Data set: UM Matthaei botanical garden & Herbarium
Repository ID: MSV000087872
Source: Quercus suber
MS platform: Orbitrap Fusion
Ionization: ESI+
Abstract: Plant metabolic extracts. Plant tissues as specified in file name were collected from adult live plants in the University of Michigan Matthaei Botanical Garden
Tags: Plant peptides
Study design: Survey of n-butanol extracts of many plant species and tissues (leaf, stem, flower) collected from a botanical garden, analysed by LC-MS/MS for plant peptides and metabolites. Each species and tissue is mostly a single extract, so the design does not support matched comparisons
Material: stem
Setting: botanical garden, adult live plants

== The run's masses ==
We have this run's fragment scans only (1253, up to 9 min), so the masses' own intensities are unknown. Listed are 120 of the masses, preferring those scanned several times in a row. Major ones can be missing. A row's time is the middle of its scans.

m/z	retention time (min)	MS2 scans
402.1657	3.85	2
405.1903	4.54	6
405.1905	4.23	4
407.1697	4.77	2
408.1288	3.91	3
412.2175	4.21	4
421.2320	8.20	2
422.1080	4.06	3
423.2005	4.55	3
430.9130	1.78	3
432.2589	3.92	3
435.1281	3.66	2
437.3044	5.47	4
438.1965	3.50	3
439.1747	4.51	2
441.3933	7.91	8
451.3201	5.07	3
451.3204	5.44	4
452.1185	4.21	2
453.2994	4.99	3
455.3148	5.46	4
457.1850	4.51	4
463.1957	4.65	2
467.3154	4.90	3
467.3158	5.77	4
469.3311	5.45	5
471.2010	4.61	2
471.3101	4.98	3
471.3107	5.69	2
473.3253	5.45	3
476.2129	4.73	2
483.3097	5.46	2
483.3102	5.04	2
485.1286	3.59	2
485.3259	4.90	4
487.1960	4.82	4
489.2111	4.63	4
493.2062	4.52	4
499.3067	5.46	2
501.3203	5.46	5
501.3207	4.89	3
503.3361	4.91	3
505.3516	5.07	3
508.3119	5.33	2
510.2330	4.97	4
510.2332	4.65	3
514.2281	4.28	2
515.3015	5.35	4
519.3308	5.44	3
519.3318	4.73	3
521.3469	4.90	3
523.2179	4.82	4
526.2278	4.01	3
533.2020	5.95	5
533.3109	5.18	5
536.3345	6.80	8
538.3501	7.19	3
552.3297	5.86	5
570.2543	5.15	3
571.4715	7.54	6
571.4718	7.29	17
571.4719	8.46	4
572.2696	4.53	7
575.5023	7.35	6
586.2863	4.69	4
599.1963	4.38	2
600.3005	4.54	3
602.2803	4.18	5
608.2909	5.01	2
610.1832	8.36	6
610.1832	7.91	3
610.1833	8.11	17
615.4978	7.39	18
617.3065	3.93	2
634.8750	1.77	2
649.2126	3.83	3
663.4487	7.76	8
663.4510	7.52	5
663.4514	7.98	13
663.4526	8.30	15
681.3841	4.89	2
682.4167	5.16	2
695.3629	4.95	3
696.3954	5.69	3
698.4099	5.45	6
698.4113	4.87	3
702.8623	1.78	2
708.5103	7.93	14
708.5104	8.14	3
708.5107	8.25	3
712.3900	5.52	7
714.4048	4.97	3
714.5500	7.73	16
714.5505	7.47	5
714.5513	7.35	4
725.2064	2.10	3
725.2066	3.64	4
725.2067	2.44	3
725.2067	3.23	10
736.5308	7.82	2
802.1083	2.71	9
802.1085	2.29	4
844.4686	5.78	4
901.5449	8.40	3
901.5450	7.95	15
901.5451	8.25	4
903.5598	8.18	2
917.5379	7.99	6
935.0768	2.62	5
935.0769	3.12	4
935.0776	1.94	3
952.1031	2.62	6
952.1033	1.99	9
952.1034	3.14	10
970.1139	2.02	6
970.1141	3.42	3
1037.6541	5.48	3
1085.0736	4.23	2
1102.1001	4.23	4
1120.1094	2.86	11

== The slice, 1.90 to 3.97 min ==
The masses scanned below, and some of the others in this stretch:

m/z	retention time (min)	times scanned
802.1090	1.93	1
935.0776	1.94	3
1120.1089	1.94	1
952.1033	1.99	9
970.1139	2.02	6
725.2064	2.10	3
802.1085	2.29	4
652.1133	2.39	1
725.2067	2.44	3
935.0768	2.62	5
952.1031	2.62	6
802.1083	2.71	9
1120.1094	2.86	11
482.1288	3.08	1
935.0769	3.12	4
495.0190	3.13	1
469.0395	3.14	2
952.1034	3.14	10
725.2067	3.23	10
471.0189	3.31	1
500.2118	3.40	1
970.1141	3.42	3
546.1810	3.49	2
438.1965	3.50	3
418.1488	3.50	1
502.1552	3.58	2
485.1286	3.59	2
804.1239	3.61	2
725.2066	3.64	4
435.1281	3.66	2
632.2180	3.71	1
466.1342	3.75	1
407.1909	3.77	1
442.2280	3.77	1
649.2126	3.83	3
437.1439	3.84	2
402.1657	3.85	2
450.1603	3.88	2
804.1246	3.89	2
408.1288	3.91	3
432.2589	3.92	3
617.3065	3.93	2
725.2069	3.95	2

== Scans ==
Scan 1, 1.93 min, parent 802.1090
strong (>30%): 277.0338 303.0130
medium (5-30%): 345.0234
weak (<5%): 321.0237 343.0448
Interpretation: Ion C34H28NO22+, likely [M+NH4]+ of C34H24O22; structure open. Estimated probability 0.99. Likely class: Tannins.
Ranked candidates for C34H24O22 [M+NH4]+: Pedunculagin, O=C1OCC2OC(O)C3OC(=O)c4cc(O)c(O)c(O)c4-c4c(cc(O)c(O)c4O)C(=O)OC3C2OC(=O)c2cc(O)c(O)c(O)c2-c2c1cc(O)c(O)c2O (0.53); Casuariin, O=C1OCC(O)C(C2OC(=O)c3cc(O)c(O)c(O)c3-c3c(O)c(O)c(O)c4c3C(=O)OC2C4O)OC(=O)c2cc(O)c(O)c(O)c2-c2c1cc(O)c(O)c2O (0.08); other (0.39)
Peaks: 345.0234: C16H9O9+; 277.0338: C13H9O7+

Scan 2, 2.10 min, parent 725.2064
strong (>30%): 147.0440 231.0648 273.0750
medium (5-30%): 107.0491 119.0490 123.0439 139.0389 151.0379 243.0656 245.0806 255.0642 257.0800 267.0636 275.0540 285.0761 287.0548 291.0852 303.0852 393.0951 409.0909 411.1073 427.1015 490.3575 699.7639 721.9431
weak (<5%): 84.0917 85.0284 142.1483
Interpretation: Ion C36H37O16+, likely [M+H]+ of C36H36O16; structure open. Estimated probability 0.99. Likely class: Flavonoids.
Ranked candidates for C36H36O16 [M+H]+: OCC1OC(OC2Cc3c(O)cc(O)c(C4c5c(O)cc(O)cc5OC(c5ccc(O)cc5)C4O)c3OC2c2ccc(O)c(O)c2)C(O)C(O)C1O (0.09); OCC1OC(OC2C(c3ccc(O)cc3)Oc3cc(O)cc(O)c3C2c2c(O)cc(O)c3c2OC(c2ccc(O)c(O)c2)C(O)C3)C(O)C(O)C1O (0.04); other (0.87)
Peaks: 427.1015: C22H19O9+; 411.1073: C22H19O8+; 409.0909: C22H17O8+; 393.0951: C22H17O7+; 303.0852: C16H15O6+; 291.0852: C15H15O6+; 287.0548: C15H11O6+; 285.0761: C16H13O5+; 275.0540: C14H11O6+; 273.0750: C15H13O5+; 257.0800: C15H13O4+; 255.0642: C15H11O4+; 245.0806: C14H13O4+; 243.0656: C14H11O4+; 231.0648: C13H11O4+; 151.0379: C8H7O3+; 147.0440: C9H7O2+; 139.0389: C7H7O3+; 123.0439: C7H7O2+; 119.0490: C8H7O+; 107.0491: C7H7O+; 85.0284: C4H5O2+

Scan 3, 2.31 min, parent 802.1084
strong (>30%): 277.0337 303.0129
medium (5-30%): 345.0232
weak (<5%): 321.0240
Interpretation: Ion C34H28NO22+, likely [M+NH4]+ of C34H24O22; structure open. Estimated probability 0.99. Likely class: Tannins.
Ranked candidates for C34H24O22 [M+NH4]+: Pedunculagin, O=C1OCC2OC(O)C3OC(=O)c4cc(O)c(O)c(O)c4-c4c(cc(O)c(O)c4O)C(=O)OC3C2OC(=O)c2cc(O)c(O)c(O)c2-c2c1cc(O)c(O)c2O (0.53); Casuariin, O=C1OCC(O)C(C2OC(=O)c3cc(O)c(O)c(O)c3-c3c(O)c(O)c(O)c4c3C(=O)OC2C4O)OC(=O)c2cc(O)c(O)c(O)c2-c2c1cc(O)c(O)c2O (0.08); other (0.39)
Peaks: 345.0232: C16H9O9+; 277.0337: C13H9O7+

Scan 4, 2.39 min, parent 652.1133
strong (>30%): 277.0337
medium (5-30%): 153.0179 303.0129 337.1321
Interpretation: Ion C27H26NO18+, likely [M+NH4]+ of C27H22O18; structure open. Estimated probability 0.98. Likely class: Tannins.
Ranked candidates for C27H22O18 [M+NH4]+: Strictinin, O=C(OC1OC2COC(=O)c3cc(O)c(O)c(O)c3-c3c(cc(O)c(O)c3O)C(=O)OC2C(O)C1O)c1cc(O)c(O)c(O)c1 (0.10); sanguiin h4, O=C(OC1OC(CO)C(O)C2OC(=O)c3cc(O)c(O)c(O)c3-c3c(cc(O)c(O)c3O)C(=O)OC12)c1cc(O)c(O)c(O)c1 (0.05); O=C(OC1C(O)OC2COC(=O)c3cc(O)c(O)c(O)c3-c3c(cc(O)c(O)c3O)C(=O)OC2C1O)c1cc(O)c(O)c(O)c1 (0.04); Hippomannin A, O=CC(OC(=O)c1cc(O)c(O)c(O)c1)C(O)C1OC(=O)c2cc(O)c(O)c(O)c2-c2c(cc(O)c(O)c2O)C(=O)OCC1O (0.04); other (0.77)
Peaks: 277.0337: C13H9O7+; 153.0179: C7H5O4+

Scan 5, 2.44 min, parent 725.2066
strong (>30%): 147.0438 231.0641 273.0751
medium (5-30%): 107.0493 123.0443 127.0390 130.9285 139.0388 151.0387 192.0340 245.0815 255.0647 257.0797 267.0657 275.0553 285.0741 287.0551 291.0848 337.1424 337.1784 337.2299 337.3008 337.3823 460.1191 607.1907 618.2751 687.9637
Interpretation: Ion C36H37O16+, likely [M+H]+ of C36H36O16; structure open. Estimated probability 0.95. Likely class: Flavonoids.
Ranked candidates for C36H36O16 [M+H]+: OCC1OC(OC2Cc3c(O)cc(O)c(C4c5c(O)cc(O)cc5OC(c5ccc(O)cc5)C4O)c3OC2c2ccc(O)c(O)c2)C(O)C(O)C1O (0.09); OCC1OC(OC2C(c3ccc(O)cc3)Oc3cc(O)cc(O)c3C2c2c(O)cc(O)c3c2OC(c2ccc(O)c(O)c2)C(O)C3)C(O)C(O)C1O (0.04); other (0.87)
Peaks: 337.1784: C22H25O3+; 337.1424: C21H21O4+; 287.0551: C15H11O6+; 275.0553: C14H11O6+; 273.0751: C15H13O5+; 267.0657: C16H11O4+; 257.0797: C15H13O4+; 255.0647: C15H11O4+; 245.0815: C14H13O4+; 231.0641: C13H11O4+; 151.0387: C8H7O3+; 147.0438: C9H7O2+; 139.0388: C7H7O3+; 127.0390: C6H7O3+; 123.0443: C7H7O2+; 107.0493: C7H7O+

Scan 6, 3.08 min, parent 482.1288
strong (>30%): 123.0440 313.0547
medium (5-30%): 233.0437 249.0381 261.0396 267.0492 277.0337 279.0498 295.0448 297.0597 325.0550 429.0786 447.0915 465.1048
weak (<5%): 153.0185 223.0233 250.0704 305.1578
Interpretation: Ion C21H24NO12+, likely [M+NH4]+ of C21H20O12; structure open. Estimated probability 0.99. Likely class: Flavonoids.
Peaks: 447.0915: C21H19O11+ loss of H2O + NH3; 325.0550: C14H13O9+; 313.0547: C13H13O9+; 297.0597: C13H13O8+; 295.0448: C13H11O8+; 279.0498: C13H11O7+; 277.0337: C13H9O7+; 267.0492: C12H11O7+; 261.0396: C13H9O6+; 249.0381: C12H9O6+; 233.0437: C12H9O5+; 123.0440: C7H7O2+

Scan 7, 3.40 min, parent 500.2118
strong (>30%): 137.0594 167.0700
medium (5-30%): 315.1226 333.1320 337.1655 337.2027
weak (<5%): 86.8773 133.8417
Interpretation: Ion formula probably C23H34NO11+. Estimated probability 0.74.
Peaks: 333.1320: C18H21O6+; 167.0700: C9H11O3+; 137.0594: C8H9O2+

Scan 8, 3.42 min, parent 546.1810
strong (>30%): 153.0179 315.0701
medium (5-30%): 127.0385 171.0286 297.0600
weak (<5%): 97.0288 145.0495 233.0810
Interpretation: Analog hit: GG-DMC | COc1cc(C2OC3C(OC2CO)OC(COC(=O)c2cc(O)c(O)c(O)c2)C(O)C3O)cc(OC)c1O | [M+NH4]+ | delta -12.0000 | -C. Likely C23H28O14, observed as [M+NH4]+. The scaffold is a hypothesis.
Peaks: 315.0701: C13H15O9+; 297.0600: C13H13O8+; 171.0286: C7H7O5+; 153.0179: C7H5O4+; 145.0495: C6H9O4+; 127.0385: C6H7O3+; 97.0288: C5H5O2+

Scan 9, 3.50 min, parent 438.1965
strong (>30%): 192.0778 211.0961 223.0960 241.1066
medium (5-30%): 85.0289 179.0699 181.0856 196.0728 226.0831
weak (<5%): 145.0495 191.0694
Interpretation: Ion C18H32NO11+, likely [M+NH4]+ of C18H28O11; structure open. Estimated probability 0.99.
Peaks: 241.1066: C12H17O5+; 223.0960: C12H15O4+; 211.0961: C11H15O4+; 196.0728: C10H12O4+•; 192.0778: C11H12O3+•; 191.0694: C11H11O3+; 181.0856: C10H13O3+; 179.0699: C10H11O3+; 85.0289: C4H5O2+

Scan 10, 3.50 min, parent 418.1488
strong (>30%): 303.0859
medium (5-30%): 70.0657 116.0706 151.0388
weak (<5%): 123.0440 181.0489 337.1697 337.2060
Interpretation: Ion C21H24NO8+, likely [M+H]+ of C21H23NO8; structure open. Estimated probability 0.95.
Ranked candidates for C21H23NO8 [M+H]+: O=C(O)C1CCCN1Cc1c(O)cc(O)c2c1OC(c1ccc(O)c(O)c1)C(O)C2 (in silico) (0.17); other (0.83)
Peaks: 303.0859: C16H15O6+; 151.0388: C8H7O3+; 116.0706: C5H10NO2+; 70.0657: C4H8N+

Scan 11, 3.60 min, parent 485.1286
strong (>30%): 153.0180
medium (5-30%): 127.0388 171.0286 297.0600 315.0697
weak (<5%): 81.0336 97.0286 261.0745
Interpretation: Composition C21H25O13+; not identified further. Estimated probability 1.00.
Peaks: 315.0697: C13H15O9+; 297.0600: C13H13O8+; 171.0286: C7H7O5+; 153.0180: C7H5O4+; 127.0388: C6H7O3+

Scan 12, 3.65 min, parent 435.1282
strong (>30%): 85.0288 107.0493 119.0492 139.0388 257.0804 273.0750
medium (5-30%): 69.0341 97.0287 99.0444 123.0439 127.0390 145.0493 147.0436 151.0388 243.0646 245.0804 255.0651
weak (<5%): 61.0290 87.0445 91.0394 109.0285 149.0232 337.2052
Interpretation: Composition C21H23O10+; not identified further. Estimated probability 1.00.
Peaks: 273.0750: C15H13O5+; 257.0804: C15H13O4+; 255.0651: C15H11O4+; 245.0804: C14H13O4+; 243.0646: C14H11O4+; 151.0388: C8H7O3+; 147.0436: C9H7O2+; 145.0493: C6H9O4+; 139.0388: C7H7O3+; 127.0390: C6H7O3+; 123.0439: C7H7O2+; 119.0492: C8H7O+; 109.0285: C6H5O2+; 107.0493: C7H7O+; 99.0444: C5H7O2+; 97.0287: C5H5O2+; 91.0394: C3H7O3+; 85.0288: C4H5O2+; 69.0341: C4H5O+

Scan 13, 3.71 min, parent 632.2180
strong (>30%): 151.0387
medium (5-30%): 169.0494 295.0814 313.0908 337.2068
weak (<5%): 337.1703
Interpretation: Ion C27H38NO16+, likely [M+NH4]+ of C27H34O16; structure open. Estimated probability 0.99. Likely class: Tannins.
Peaks: 313.0908: C14H17O8+; 295.0814: C14H15O7+; 169.0494: C8H9O4+; 151.0387: C8H7O3+

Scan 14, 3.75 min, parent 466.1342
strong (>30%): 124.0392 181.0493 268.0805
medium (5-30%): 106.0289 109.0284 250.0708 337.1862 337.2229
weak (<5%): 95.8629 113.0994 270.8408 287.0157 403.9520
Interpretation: Ion C21H24NO11+, likely [M+H]+ of C21H23NO11; structure open. Estimated probability 0.98. Likely class: Tannins.
Peaks: 268.0805: C12H14NO6+; 250.0708: C12H12NO5+; 181.0493: C9H9O4+; 124.0392: C6H6NO2+; 109.0284: C6H5O2+; 106.0289: C6H4NO+

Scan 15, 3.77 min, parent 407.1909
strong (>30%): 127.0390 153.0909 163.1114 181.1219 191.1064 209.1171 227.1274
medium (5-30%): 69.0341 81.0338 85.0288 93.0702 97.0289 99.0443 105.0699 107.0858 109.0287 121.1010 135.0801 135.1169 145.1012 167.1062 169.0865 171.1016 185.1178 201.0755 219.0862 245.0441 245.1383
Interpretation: Composition C18H31O10+; not identified further. Estimated probability 0.93.
Peaks: 245.1383: C12H21O5+; 227.1274: C12H19O4+; 219.0862: C9H15O6+; 209.1171: C12H17O3+; 201.0755: C9H13O5+; 191.1064: C12H15O2+; 185.1178: C10H17O3+; 181.1219: C11H17O2+; 171.1016: C9H15O3+; 169.0865: C9H13O3+; 167.1062: C10H15O2+; 163.1114: C11H15O+; 153.0909: C9H13O2+; 145.1012: C11H13+; 135.1169: C10H15+; 135.0801: C9H11O+; 127.0390: C6H7O3+; 121.1010: C9H13+; 109.0287: C6H5O2+; 107.0858: C8H11+; 105.0699: C8H9+; 99.0443: C5H7O2+; 97.0289: C5H5O2+; 93.0702: C7H9+; 85.0288: C4H5O2+; 81.0338: C5H5O+; 69.0341: C4H5O+

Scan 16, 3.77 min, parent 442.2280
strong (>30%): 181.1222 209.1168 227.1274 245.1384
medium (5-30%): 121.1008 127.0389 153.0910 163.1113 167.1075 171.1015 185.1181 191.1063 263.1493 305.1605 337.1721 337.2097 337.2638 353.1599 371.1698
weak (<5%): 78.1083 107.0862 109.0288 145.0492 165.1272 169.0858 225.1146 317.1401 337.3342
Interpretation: Ion C18H36NO11+, likely [M+NH4]+ of C18H32O11; structure open. Estimated probability 0.96.
Peaks: 371.1698: C18H27O8+; 353.1599: C18H25O7+; 263.1493: C12H23O6+; 245.1384: C12H21O5+; 227.1274: C12H19O4+; 209.1168: C12H17O3+; 191.1063: C12H15O2+; 181.1222: C11H17O2+; 171.1015: C9H15O3+; 169.0858: C9H13O3+; 165.1272: C11H17O+; 163.1113: C11H15O+; 153.0910: C9H13O2+; 145.0492: C6H9O4+; 127.0389: C6H7O3+; 121.1008: C9H13+; 109.0288: C6H5O2+; 107.0862: C8H11+

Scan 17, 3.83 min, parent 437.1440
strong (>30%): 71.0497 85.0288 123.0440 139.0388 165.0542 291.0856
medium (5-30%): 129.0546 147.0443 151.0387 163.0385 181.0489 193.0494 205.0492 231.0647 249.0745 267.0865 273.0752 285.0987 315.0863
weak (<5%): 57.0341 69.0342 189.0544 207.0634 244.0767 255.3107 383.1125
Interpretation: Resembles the [M+H]+ spectrum of Catechin 3-O-glucose (OCC1OC(OC2Cc3c(O)cc(O)cc3OC2c2ccc(O)c(O)c2)C(O)C(O)C1O, m/z 453.1391); the precursor differs by -O. Likely C21H24O10, observed as [M+H]+. The link is tentative.
Peaks: 315.0863: C17H15O6+; 291.0856: C15H15O6+; 273.0752: C15H13O5+; 267.0865: C13H15O6+; 231.0647: C13H11O4+; 205.0492: C11H9O4+; 189.0544: C11H9O3+; 181.0489: C9H9O4+; 165.0542: C9H9O3+; 163.0385: C9H7O3+; 151.0387: C8H7O3+; 147.0443: C9H7O2+; 139.0388: C7H7O3+; 129.0546: C6H9O3+; 123.0440: C7H7O2+; 85.0288: C4H5O2+; 69.0342: C4H5O+

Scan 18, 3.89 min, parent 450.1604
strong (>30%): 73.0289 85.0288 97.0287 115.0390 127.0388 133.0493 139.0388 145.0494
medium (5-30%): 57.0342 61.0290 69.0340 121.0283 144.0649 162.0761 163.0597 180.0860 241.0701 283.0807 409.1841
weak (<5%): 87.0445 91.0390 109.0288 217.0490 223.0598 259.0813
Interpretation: Ion C18H28NO12+, likely [M+NH4]+ of C18H24O12; structure open. Estimated probability 0.99. Likely class: Organooxygen compounds.
Ranked candidates for C18H24O12 [M+NH4]+: O=C(O)c1ccccc1OC1OC(COC2OCC(O)C(O)C2O)C(O)C(O)C1O (in silico) (0.05); O=C(O)c1ccc(OC2OC(COC3OCC(O)C(O)C3O)C(O)C(O)C2O)cc1 (in silico) (0.04); O=C(OC1OC(COC2OCC(O)C(O)C2O)C(O)C(O)C1O)c1ccc(O)cc1 (in silico) (0.03); O=C(OC1OC(COC2OCC(O)C(O)C2O)C(O)C(O)C1O)c1ccccc1O (in silico) (0.03); other (0.85)
Peaks: 283.0807: C13H15O7+; 259.0813: C11H15O7+; 241.0701: C11H13O6+; 180.0860: C6H14NO5+; 163.0597: C6H11O5+; 162.0761: C6H12NO4+; 145.0494: C6H9O4+; 139.0388: C7H7O3+; 133.0493: C5H9O4+; 127.0388: C6H7O3+; 121.0283: C7H5O2+; 115.0390: C5H7O3+; 97.0287: C5H5O2+; 85.0288: C4H5O2+; 73.0289: C3H5O2+; 69.0340: C4H5O+; 61.0290: C2H5O2+; 57.0342: C3H5O+

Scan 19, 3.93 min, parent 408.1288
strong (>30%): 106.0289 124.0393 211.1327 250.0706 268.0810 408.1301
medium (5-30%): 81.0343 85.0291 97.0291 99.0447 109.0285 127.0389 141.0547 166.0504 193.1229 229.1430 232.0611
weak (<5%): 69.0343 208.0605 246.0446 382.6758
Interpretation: Ion C19H22NO9+, likely [M+H]+ of C19H21NO9; structure open. Estimated probability 0.94. Likely class: Organooxygen compounds.
Peaks: 408.1301: precursor; 268.0810: C12H14NO6+; 250.0706: C12H12NO5+; 232.0611: C12H10NO4+; 208.0605: C10H10NO4+; 193.1229: C12H17O2+; 166.0504: C8H8NO3+; 141.0547: C7H9O3+; 127.0389: C6H7O3+; 124.0393: C6H6NO2+; 109.0285: C6H5O2+; 106.0289: C6H4NO+; 99.0447: C5H7O2+; 97.0291: C5H5O2+; 85.0291: C4H5O2+; 81.0343: C5H5O+; 69.0343: C4H5O+

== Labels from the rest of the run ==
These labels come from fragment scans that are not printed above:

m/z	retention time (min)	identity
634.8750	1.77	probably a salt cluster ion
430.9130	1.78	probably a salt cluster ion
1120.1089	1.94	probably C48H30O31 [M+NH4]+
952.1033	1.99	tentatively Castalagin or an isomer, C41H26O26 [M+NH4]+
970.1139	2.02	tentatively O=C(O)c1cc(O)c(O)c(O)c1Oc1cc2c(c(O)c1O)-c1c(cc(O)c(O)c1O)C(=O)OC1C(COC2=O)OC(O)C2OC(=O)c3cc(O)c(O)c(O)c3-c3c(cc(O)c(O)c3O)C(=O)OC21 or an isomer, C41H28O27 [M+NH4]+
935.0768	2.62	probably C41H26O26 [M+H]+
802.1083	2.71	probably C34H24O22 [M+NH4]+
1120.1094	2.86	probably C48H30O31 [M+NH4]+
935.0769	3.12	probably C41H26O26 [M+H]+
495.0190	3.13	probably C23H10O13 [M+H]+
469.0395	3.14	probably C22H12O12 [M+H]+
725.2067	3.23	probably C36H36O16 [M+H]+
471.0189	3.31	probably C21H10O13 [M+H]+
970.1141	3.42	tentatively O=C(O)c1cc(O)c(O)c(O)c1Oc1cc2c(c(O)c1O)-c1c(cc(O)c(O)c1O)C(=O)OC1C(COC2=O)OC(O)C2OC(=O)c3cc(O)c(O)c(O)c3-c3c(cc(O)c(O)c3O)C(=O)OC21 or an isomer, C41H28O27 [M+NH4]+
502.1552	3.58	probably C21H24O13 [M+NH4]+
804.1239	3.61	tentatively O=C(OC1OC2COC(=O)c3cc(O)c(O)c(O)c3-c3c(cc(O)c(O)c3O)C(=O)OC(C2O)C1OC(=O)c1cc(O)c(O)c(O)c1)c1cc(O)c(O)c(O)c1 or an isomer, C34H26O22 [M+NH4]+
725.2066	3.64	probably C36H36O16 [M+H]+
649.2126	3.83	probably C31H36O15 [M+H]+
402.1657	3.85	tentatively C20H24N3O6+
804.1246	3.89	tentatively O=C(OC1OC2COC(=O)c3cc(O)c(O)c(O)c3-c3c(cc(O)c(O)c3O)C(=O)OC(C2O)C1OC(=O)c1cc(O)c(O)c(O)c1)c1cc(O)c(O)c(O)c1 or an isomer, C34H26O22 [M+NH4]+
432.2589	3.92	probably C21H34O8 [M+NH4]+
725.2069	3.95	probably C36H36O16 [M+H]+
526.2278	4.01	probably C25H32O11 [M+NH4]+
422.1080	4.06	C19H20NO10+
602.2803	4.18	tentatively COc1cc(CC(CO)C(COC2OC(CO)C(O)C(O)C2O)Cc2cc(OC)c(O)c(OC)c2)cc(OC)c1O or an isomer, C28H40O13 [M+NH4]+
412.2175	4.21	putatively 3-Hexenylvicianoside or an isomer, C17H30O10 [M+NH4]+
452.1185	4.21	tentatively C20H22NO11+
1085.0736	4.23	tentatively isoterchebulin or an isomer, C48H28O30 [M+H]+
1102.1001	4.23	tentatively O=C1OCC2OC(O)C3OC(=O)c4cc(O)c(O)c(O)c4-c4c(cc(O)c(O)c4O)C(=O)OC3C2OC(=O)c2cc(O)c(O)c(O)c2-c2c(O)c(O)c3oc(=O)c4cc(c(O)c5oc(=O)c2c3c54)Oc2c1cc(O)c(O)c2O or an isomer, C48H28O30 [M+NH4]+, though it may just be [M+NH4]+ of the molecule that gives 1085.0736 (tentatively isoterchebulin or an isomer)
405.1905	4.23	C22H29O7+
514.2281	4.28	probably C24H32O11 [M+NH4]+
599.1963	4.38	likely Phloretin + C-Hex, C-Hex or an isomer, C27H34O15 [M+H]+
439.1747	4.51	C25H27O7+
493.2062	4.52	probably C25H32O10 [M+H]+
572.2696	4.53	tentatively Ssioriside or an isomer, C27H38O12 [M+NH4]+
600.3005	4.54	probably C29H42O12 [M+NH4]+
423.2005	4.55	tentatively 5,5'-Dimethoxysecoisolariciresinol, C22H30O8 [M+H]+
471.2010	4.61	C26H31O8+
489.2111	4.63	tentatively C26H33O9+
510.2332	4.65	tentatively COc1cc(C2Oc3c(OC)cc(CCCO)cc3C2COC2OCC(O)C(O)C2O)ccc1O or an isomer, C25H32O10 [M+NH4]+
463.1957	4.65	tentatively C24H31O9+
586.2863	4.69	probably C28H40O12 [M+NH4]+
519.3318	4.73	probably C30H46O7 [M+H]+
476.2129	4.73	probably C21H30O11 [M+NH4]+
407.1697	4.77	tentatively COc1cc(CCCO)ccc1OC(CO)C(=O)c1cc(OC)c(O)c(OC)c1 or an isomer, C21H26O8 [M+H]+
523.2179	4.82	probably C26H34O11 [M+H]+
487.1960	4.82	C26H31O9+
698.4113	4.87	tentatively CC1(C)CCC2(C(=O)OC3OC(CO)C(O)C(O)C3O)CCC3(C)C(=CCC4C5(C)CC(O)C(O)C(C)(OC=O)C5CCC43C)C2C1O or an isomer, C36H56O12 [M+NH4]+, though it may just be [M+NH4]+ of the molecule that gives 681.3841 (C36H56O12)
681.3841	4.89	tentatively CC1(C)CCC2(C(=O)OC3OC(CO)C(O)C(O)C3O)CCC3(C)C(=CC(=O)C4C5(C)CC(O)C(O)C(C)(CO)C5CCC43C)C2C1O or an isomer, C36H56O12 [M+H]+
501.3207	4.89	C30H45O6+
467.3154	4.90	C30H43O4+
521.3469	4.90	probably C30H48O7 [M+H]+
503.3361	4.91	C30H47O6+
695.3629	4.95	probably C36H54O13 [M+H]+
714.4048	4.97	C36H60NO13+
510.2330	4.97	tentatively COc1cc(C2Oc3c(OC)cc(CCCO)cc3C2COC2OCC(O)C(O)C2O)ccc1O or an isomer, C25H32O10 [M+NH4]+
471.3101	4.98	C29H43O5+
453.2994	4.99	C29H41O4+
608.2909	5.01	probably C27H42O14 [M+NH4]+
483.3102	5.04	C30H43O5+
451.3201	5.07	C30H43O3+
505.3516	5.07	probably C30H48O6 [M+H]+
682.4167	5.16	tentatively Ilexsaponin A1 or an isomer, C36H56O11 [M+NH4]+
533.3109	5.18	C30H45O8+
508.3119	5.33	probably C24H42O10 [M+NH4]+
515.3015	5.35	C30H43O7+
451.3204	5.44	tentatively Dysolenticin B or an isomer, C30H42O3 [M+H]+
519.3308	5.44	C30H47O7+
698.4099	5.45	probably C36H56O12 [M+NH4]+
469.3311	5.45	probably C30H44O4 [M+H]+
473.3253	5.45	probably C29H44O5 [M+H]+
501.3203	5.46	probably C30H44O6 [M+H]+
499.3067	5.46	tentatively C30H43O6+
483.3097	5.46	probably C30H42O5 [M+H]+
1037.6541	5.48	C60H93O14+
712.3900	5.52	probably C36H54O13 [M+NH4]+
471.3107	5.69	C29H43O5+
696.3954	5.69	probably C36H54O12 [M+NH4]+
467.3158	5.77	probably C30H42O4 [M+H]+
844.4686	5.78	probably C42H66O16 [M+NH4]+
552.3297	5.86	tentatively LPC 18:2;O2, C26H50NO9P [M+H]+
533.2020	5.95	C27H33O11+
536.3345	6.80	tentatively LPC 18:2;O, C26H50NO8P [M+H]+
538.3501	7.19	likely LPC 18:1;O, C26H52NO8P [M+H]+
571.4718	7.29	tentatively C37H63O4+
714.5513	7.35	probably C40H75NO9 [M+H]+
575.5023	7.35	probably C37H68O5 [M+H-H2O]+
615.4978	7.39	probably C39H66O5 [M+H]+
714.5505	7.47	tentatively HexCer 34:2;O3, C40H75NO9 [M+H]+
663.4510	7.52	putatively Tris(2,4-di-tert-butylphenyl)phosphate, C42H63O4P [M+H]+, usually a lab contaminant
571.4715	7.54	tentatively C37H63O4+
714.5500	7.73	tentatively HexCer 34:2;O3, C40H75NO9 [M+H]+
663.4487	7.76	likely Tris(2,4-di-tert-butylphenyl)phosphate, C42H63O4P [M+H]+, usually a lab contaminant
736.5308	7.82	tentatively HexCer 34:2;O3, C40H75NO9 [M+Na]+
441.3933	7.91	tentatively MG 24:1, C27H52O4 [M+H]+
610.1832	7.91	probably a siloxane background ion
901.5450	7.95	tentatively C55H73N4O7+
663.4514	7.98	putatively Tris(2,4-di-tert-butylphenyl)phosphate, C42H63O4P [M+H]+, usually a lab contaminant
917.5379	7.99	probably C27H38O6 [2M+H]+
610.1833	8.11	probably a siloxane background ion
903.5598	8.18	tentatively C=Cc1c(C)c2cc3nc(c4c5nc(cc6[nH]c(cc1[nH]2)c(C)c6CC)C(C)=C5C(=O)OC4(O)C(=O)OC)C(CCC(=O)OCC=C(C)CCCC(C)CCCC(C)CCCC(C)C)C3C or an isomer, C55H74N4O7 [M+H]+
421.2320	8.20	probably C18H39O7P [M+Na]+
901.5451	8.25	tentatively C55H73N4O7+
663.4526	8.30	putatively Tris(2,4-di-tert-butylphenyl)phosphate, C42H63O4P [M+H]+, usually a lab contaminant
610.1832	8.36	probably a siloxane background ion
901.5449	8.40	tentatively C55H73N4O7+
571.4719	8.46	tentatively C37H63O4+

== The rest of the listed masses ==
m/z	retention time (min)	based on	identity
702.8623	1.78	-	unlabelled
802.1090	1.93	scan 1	probably C34H24O22 [M+NH4]+
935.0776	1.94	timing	probably [M+H]+ of the molecule that gives 952.1033 (tentatively Castalagin or an isomer)
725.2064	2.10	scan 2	probably C36H36O16 [M+H]+
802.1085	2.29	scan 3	probably C34H24O22 [M+NH4]+
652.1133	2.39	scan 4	probably C27H22O18 [M+NH4]+
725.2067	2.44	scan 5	probably C36H36O16 [M+H]+
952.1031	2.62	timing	probably [M+NH4]+ of the molecule that gives 935.0768 (C41H26O26)
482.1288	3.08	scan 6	probably C21H20O12 [M+NH4]+
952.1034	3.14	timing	probably [M+NH4]+ of the molecule that gives 935.0769 (C41H26O26)
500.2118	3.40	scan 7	tentatively C23H34NO11+
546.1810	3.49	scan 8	probably C23H28O14 [M+NH4]+
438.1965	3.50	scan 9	probably C18H28O11 [M+NH4]+
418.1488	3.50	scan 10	probably C21H23NO8 [M+H]+
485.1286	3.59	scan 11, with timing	probably [M+H]+ of the molecule that gives 502.1552 (C21H24O13)
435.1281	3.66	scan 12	C21H23O10+
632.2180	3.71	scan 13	probably C27H34O16 [M+NH4]+
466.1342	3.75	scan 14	probably C21H23NO11 [M+H]+
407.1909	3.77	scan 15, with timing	probably [M+H-H2O]+ of the molecule that gives 442.2280 (C18H32O11)
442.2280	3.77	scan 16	probably C18H32O11 [M+NH4]+
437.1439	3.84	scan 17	probably C21H24O10 [M+H]+
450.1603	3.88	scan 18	probably C18H24O12 [M+NH4]+
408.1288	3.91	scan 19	probably C19H21NO9 [M+H]+
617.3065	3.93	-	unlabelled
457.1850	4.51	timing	probably [M+H-2H2O]+ of the molecule that gives 493.2062 (C25H32O10)
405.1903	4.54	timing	probably [M+H-H2O]+ of the molecule that gives 423.2005 (tentatively 5,5'-Dimethoxysecoisolariciresinol)
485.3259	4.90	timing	probably [M+H-2H2O]+ of the molecule that gives 521.3469 (C30H48O7)
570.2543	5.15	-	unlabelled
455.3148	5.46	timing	probably [M+H-H2O]+ of the molecule that gives 473.3253 (C29H44O5)
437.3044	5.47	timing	probably [M+H-2H2O]+ of the molecule that gives 473.3253 (C29H44O5)
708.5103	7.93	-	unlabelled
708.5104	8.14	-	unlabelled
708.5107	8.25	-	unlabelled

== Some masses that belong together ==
- At 1.99 min, 2 masses probably come from one molecule, tentatively Castalagin or an isomer (C41H26O26): 952.1033 [M+NH4]+ and 935.0776 [M+H]+.
- At 2.62 min, 2 masses probably come from one molecule, C41H26O26: 935.0768 [M+H]+ and 952.1031 [M+NH4]+.
- At 3.12 min, 2 masses probably come from one molecule, C41H26O26: 935.0769 [M+H]+ and 952.1034 [M+NH4]+.
- At 3.58 min, 2 masses probably come from one molecule, C21H24O13: 502.1552 [M+NH4]+ and 485.1286 [M+H]+.
- At 3.77 min, 2 masses probably come from one molecule, C18H32O11: 442.2280 [M+NH4]+ and 407.1909 [M+H-H2O]+.
- At 4.52 min, 2 masses probably come from one molecule, C25H32O10: 493.2062 [M+H]+ and 457.1850 [M+H-2H2O]+.
- At 4.55 min, 2 masses probably come from one molecule, tentatively 5,5'-Dimethoxysecoisolariciresinol (C22H30O8): 423.2005 [M+H]+ and 405.1903 [M+H-H2O]+.
- At 4.90 min, 2 masses probably come from one molecule, C30H48O7: 521.3469 [M+H]+ and 485.3259 [M+H-2H2O]+.
- At 5.45 min, 3 masses probably come from one molecule, C29H44O5: 473.3253 [M+H]+, 455.3148 [M+H-H2O]+ and 437.3044 [M+H-2H2O]+.